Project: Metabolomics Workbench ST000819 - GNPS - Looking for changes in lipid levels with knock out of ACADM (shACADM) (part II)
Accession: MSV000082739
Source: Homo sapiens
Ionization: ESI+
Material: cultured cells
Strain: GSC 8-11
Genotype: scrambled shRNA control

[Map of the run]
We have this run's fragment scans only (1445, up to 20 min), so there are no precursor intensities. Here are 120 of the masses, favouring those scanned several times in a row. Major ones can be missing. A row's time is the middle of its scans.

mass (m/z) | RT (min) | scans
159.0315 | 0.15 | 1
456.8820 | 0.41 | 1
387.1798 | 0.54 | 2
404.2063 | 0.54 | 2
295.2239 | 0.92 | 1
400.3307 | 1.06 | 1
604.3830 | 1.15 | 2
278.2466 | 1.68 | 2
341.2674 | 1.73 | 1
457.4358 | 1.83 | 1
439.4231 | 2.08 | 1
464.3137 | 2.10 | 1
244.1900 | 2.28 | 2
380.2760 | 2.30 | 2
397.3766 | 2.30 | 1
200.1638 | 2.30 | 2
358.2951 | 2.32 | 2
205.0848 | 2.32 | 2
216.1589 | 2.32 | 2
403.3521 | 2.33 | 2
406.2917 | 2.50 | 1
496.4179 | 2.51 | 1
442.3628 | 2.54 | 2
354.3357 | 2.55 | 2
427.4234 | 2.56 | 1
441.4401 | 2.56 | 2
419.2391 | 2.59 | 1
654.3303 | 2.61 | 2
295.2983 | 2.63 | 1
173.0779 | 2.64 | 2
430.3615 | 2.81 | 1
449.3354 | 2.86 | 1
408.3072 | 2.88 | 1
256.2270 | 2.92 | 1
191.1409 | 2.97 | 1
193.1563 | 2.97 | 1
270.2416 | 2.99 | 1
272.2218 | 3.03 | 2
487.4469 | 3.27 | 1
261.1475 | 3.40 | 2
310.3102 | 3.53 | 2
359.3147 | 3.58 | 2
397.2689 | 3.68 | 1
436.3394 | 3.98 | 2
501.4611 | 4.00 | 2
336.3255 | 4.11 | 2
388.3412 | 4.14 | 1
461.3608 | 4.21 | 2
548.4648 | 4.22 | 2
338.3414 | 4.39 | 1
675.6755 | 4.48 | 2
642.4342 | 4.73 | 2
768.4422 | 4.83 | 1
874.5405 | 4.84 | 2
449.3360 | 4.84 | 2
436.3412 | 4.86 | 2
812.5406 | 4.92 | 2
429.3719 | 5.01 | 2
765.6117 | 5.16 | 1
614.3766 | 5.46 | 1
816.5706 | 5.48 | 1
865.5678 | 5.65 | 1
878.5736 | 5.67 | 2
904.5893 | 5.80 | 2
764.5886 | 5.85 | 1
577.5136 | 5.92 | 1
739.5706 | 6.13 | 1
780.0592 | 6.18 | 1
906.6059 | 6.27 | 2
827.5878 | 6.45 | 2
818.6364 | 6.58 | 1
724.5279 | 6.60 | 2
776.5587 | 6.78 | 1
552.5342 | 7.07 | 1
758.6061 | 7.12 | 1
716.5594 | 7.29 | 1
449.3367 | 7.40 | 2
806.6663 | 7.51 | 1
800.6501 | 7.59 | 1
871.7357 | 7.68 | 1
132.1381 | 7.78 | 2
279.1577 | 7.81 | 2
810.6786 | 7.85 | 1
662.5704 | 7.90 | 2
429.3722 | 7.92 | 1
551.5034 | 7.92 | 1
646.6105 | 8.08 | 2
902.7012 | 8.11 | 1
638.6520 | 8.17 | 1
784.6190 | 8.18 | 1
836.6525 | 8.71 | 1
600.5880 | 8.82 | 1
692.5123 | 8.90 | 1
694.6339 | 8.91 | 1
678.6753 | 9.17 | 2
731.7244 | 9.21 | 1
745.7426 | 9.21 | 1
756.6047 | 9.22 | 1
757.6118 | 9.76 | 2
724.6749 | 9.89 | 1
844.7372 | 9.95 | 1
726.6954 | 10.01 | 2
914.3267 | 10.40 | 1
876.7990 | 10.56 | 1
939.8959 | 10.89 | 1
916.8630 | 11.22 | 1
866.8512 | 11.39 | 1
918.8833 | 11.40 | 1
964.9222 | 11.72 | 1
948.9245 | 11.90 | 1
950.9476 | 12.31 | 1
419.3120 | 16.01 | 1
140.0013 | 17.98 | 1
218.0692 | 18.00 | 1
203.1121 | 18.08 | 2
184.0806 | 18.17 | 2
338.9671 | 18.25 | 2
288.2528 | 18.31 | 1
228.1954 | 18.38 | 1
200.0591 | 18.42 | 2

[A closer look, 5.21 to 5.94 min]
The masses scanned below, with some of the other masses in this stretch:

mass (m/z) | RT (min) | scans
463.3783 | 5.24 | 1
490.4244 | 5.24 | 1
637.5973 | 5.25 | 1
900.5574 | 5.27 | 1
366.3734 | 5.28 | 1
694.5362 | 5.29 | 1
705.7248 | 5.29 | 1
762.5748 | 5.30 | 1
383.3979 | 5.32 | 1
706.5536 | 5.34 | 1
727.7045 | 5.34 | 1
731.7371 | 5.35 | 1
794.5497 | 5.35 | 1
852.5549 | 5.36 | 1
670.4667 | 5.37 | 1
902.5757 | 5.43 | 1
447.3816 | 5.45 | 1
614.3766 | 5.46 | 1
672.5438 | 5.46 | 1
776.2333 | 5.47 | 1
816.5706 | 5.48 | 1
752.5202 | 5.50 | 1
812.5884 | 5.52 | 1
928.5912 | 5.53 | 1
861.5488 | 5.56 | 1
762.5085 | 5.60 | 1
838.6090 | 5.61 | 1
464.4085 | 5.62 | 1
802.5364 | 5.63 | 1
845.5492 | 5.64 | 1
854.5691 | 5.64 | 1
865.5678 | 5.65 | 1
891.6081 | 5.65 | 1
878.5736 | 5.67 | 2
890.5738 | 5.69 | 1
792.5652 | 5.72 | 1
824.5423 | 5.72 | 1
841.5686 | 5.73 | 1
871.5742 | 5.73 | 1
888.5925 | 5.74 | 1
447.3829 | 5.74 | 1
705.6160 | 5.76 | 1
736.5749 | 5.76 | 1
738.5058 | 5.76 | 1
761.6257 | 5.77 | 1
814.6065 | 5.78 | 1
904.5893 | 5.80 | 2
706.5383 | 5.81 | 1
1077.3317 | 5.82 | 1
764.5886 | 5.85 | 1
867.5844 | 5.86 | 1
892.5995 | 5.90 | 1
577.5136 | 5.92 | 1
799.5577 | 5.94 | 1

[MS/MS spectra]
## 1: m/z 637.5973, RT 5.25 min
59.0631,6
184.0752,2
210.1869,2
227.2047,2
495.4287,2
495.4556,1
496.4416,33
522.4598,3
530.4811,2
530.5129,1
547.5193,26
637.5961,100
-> Tentative formulas, best first: C43H77N2O+ 0.16.

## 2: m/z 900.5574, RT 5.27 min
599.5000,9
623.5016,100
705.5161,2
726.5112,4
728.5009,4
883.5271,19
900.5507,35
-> PI 38:6, C47H79O13P, [M+NH4]+; phosphatidylinositol by its class-specific fragments.
Annotated peaks:
599.5000 C39H67O4+
883.5271 C47H80O13P+ (NH3 lost)
900.5507 C47H83NO13P+ precursor

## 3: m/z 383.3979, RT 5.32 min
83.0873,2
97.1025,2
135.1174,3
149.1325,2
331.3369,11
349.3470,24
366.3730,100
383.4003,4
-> Ion formula C24H51N2O+; adduct and structure open.
Annotated peaks:
366.3730 C24H48NO+ (NH3 lost)
383.4003 C24H51N2O+ precursor

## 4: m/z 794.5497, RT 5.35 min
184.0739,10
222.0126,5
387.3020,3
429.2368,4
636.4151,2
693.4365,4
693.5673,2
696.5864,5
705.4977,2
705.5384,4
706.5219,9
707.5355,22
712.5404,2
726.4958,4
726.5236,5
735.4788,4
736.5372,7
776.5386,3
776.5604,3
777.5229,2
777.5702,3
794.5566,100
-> Neutral losses: H2O to 776.5386, C3H9N to 735.4788.

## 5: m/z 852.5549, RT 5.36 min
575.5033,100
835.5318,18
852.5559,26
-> Ion C43H83NO13P+, likely [M+NH4]+ of C43H79O13P; structure open. Class: Glycerophospholipids.
Annotated peaks:
575.5033 C37H67O4+
835.5318 C43H80O13P+ (NH3 lost)
852.5559 C43H83NO13P+ precursor

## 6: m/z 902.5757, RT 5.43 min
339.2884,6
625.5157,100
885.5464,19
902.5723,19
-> Ion C47H85NO13P+, likely [M+NH4]+ of C47H81O13P; structure open.
Annotated peaks:
339.2884 C21H39O3+
885.5464 C47H82O13P+ (NH3 lost)
902.5723 C47H85NO13P+ precursor

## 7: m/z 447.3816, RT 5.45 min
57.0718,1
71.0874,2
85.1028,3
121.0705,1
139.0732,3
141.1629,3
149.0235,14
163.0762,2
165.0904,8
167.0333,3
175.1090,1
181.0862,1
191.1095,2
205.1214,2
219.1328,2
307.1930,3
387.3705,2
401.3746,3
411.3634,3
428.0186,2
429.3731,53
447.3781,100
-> Neutral losses: H2O to 429.3731. Tentative formulas, best first: C29H51O3+ 0.95. If right, neutral C29H50O3, [M+H]+. Under C29H51O3+: peaks explained: 429.3731 C29H49O2+, 411.3634 C29H47O+, 401.3746 C28H49O+, 205.1214 C13H17O2+, 165.0904 C10H13O2+, 141.1629 C10H21+.

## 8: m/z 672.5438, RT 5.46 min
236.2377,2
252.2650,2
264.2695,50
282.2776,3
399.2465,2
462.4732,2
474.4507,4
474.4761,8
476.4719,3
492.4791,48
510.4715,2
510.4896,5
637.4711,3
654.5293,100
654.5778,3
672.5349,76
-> Likely the lipid HexCer 32:1;O2 (C38H73NO8, [M+H]+).
Annotated peaks:
264.2695 C18H34N+
474.4507 C28H60NO4+
492.4791 C32H62NO2+
510.4896 C32H64NO3+
654.5293 C38H72NO7+ (H2O lost)
672.5349 C38H74NO8+ precursor

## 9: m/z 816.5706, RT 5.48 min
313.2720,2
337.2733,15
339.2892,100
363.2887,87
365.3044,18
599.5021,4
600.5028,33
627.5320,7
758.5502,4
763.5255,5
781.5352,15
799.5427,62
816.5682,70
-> Ion C44H83NO10P+, likely [M+NH4]+ of C44H79O10P; structure open.
Annotated peaks:
337.2733 C21H37O3+
339.2892 C21H39O3+
363.2887 C23H39O3+
365.3044 C23H41O3+
627.5320 C41H71O4+
763.5255 C44H76O8P+ (2 H2O + NH3 lost)
781.5352 C44H78O9P+ (H2O + NH3 lost)
799.5427 C44H80O10P+ (NH3 lost)
816.5682 C44H83NO10P+ precursor

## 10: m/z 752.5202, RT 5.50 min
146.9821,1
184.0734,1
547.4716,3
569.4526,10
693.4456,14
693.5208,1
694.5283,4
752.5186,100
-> Ion C40H76NNaO8P+, likely [M+Na]+ of C40H76NO8P; structure open.
Annotated peaks:
146.9821 C2H5NaO4P+
693.4456 C37H67NaO8P+ (C3H9N lost)
752.5186 C40H76NNaO8P+ precursor

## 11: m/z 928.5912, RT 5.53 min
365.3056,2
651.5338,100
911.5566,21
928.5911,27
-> A weak lead: PI 40:6, C49H83O13P, [M+NH4]+.
Annotated peaks:
911.5566 C49H84O13P+ (NH3 lost)
928.5911 C49H87NO13P+ precursor

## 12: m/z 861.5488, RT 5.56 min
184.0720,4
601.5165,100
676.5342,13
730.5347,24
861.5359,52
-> Ion C45H82O13P+, likely [M+H]+ of C45H81O13P; structure open.
Annotated peaks:
601.5165 C39H69O4+

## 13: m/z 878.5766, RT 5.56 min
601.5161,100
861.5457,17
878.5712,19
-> Ion C45H85NO13P+, likely [M+NH4]+ of C45H81O13P; structure open.
Annotated peaks:
601.5161 C39H69O4+
861.5457 C45H82O13P+ (NH3 lost)
878.5712 C45H85NO13P+ precursor

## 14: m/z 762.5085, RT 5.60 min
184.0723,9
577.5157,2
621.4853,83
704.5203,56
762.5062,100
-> Ion formula C43H73NO8P+; adduct and structure open.

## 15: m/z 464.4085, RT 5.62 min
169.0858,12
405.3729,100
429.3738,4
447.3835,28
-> Ion formula C29H54NO3+; adduct and structure open.
Annotated peaks:
169.0858 C9H13O3+
405.3729 C27H49O2+ (C2H5NO lost)
447.3835 C29H51O3+ (NH3 lost)

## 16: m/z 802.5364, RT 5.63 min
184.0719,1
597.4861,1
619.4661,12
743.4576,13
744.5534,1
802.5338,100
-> Likely the lipid PC 36:5 (C44H78NO8P, [M+Na]+).
Annotated peaks:
743.4576 C41H69NaO8P+ (C3H9N lost)
802.5338 C44H78NNaO8P+ precursor

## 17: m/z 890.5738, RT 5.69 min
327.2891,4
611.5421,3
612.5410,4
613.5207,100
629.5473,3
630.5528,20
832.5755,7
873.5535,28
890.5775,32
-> Lipid: PI 37:4 (C46H81O13P, [M+NH4]+).
Annotated peaks:
327.2891 C20H39O3+
613.5207 C40H69O4+
873.5535 C46H82O13P+ (NH3 lost)
890.5775 C46H85NO13P+ precursor

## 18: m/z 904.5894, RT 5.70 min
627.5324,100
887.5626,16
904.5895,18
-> Ion C47H87NO13P+, likely [M+NH4]+ of C47H83O13P; structure open. Class: Glycerophospholipids.
Annotated peaks:
627.5324 C41H71O4+
887.5626 C47H84O13P+ (NH3 lost)
904.5895 C47H87NO13P+ precursor

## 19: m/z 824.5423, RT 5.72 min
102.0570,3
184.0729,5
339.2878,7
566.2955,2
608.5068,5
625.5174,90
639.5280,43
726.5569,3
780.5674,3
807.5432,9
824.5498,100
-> phosphatidylserine; PS 39:5; C45H78NO10P; [M+H]+.
Annotated peaks:
339.2878 C21H39O3+
824.5498 C45H79NO10P+ precursor

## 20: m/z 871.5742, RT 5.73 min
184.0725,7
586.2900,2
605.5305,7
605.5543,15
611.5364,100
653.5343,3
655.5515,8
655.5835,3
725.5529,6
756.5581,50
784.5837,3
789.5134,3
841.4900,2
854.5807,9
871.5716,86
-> Ion formula probably C47H84O12P+. This ion alone may not settle the call.
Annotated peaks:
611.5364 C41H71O3+
655.5515 C39H75O7+
725.5529 C42H77O9+
756.5581 C46H76O8+•
871.5716 C47H84O12P+ precursor

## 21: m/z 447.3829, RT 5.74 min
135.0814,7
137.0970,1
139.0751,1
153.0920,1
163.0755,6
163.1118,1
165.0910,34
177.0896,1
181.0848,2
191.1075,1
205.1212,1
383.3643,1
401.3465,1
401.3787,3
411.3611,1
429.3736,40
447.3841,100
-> Ion C29H51O3+, likely [M+H]+ of C29H50O3; structure open.
Ranked candidates for C29H50O3 [M+H]+:
Tocopherylquinone, CC1=C(C)C(=O)C(CCC(C)(O)CCCC(C)CCCC(C)CCCC(C)C)=C(C)C1=O (0.50)
CC1=C(C)C(=O)C2(CCC(C)CCCC(C)CCCC(C)CCCC(C)C)OC2(C)C1=O (0.06)
CC1=C(C)C2=C(CCC(C)(CCCC(C)CCCC(C)CCCC(C)C)O2)C(C)(O)C1=O (0.06)
Cc1c(O)c(C)c2c(c1CO)OC(C)(CCCC(C)CCCC(C)CCCC(C)C)CC2 (0.05)
CC1=C(C)C(C)(O)C(=O)C2=C1OC(C)(CCCC(C)CCCC(C)CCCC(C)C)CC2 (0.04)
other (0.29)
Annotated peaks:
135.0814 C9H11O+
163.0755 C10H11O2+
165.0910 C10H13O2+
181.0848 C10H13O3+
401.3787 C28H49O+ (CH2O2 lost)
429.3736 C29H49O2+ (H2O lost)
447.3841 C29H51O3+ precursor

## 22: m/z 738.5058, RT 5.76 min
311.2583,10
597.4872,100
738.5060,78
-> Ion formula C41H73NO8P+; adduct and structure open.
Annotated peaks:
311.2583 C19H35O3+
597.4872 C39H65O4+
738.5060 C41H73NO8P+ precursor

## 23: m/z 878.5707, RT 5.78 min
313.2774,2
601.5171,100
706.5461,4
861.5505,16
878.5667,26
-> phosphatidylinositol; PI 36:3; C45H81O13P; [M+NH4]+.
Annotated peaks:
601.5171 C39H69O4+
706.5461 C38H76NO10+
861.5505 C45H82O13P+ (NH3 lost)
878.5667 C45H85NO13P+ precursor

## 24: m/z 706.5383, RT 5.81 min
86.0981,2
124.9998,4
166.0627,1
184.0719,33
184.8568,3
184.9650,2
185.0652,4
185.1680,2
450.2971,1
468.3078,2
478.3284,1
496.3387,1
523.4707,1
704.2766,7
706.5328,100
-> Level 3: PC 30:0 | C38H76NO8P | [M+H]+.
Annotated peaks:
124.9998 C2H6O4P+
184.0719 C5H15NO4P+
468.3078 C22H47NO7P+
706.5328 C38H77NO8P+ precursor

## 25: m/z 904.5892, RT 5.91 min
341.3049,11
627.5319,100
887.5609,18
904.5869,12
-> Fragments are those of a phosphatidylinositol. Mass fits PI 38:4, C47H83O13P, as [M+NH4]+.
Annotated peaks:
341.3049 C21H41O3+
627.5319 C41H71O4+
887.5609 C47H84O13P+ (NH3 lost)
904.5869 C47H87NO13P+ precursor

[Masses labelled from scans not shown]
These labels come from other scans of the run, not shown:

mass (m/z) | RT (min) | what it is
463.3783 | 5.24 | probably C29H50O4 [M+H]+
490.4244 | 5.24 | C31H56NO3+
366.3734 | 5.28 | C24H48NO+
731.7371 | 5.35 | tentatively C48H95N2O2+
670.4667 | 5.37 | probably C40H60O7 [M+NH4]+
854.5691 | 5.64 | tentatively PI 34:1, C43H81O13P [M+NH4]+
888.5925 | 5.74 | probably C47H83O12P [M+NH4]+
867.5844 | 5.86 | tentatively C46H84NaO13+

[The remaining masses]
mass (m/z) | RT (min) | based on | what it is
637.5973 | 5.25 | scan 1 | unassigned
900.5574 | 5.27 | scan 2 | PI 38:6, C47H79O13P [M+NH4]+
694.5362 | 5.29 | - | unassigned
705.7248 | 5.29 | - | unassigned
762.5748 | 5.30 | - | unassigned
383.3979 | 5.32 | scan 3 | C24H51N2O+
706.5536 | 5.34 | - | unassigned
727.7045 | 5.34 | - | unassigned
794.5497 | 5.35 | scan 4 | unassigned
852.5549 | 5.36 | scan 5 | probably C43H79O13P [M+NH4]+
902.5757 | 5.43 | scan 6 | probably C47H81O13P [M+NH4]+
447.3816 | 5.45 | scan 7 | unassigned
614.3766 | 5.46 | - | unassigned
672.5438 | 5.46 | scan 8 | likely HexCer 32:1;O2, C38H73NO8 [M+H]+
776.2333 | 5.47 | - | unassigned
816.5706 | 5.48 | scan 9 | probably C44H79O10P [M+NH4]+
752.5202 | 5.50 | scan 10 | probably C40H76NO8P [M+Na]+
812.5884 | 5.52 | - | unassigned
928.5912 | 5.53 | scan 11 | tentatively PI 40:6, C49H83O13P [M+NH4]+
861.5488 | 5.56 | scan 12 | probably C45H81O13P [M+H]+
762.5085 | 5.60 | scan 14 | probably C43H73NO8P+
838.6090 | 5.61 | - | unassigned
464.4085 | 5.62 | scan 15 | C29H54NO3+
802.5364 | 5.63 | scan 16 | likely PC 36:5, C44H78NO8P [M+Na]+
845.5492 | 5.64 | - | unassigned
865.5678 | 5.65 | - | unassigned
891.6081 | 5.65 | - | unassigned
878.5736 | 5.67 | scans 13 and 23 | PI 36:3, C45H81O13P [M+NH4]+
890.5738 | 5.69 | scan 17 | PI 37:4, C46H81O13P [M+NH4]+
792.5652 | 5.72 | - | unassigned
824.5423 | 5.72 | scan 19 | PS 39:5, C45H78NO10P [M+H]+
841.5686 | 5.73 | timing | probably [M+NH4]+ of the molecule that gives 824.5423 (PS 39:5)
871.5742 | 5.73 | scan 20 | tentatively C47H84O12P+
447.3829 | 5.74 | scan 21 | probably C29H50O3 [M+H]+
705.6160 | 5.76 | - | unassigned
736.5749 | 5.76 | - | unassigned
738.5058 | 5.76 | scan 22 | C41H73NO8P+
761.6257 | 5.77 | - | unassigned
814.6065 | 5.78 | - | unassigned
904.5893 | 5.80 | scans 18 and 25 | PI 38:4, C47H83O13P [M+NH4]+
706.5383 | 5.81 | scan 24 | PC 30:0, C38H76NO8P [M+H]+
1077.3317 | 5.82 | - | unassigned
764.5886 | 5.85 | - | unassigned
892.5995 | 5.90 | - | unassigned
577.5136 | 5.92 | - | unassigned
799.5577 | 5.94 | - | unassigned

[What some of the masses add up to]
- At 5.72 min, 2 masses probably come from one molecule, PS 39:5 (C45H78NO10P): 824.5423 [M+H]+ and 841.5686 [M+NH4]+.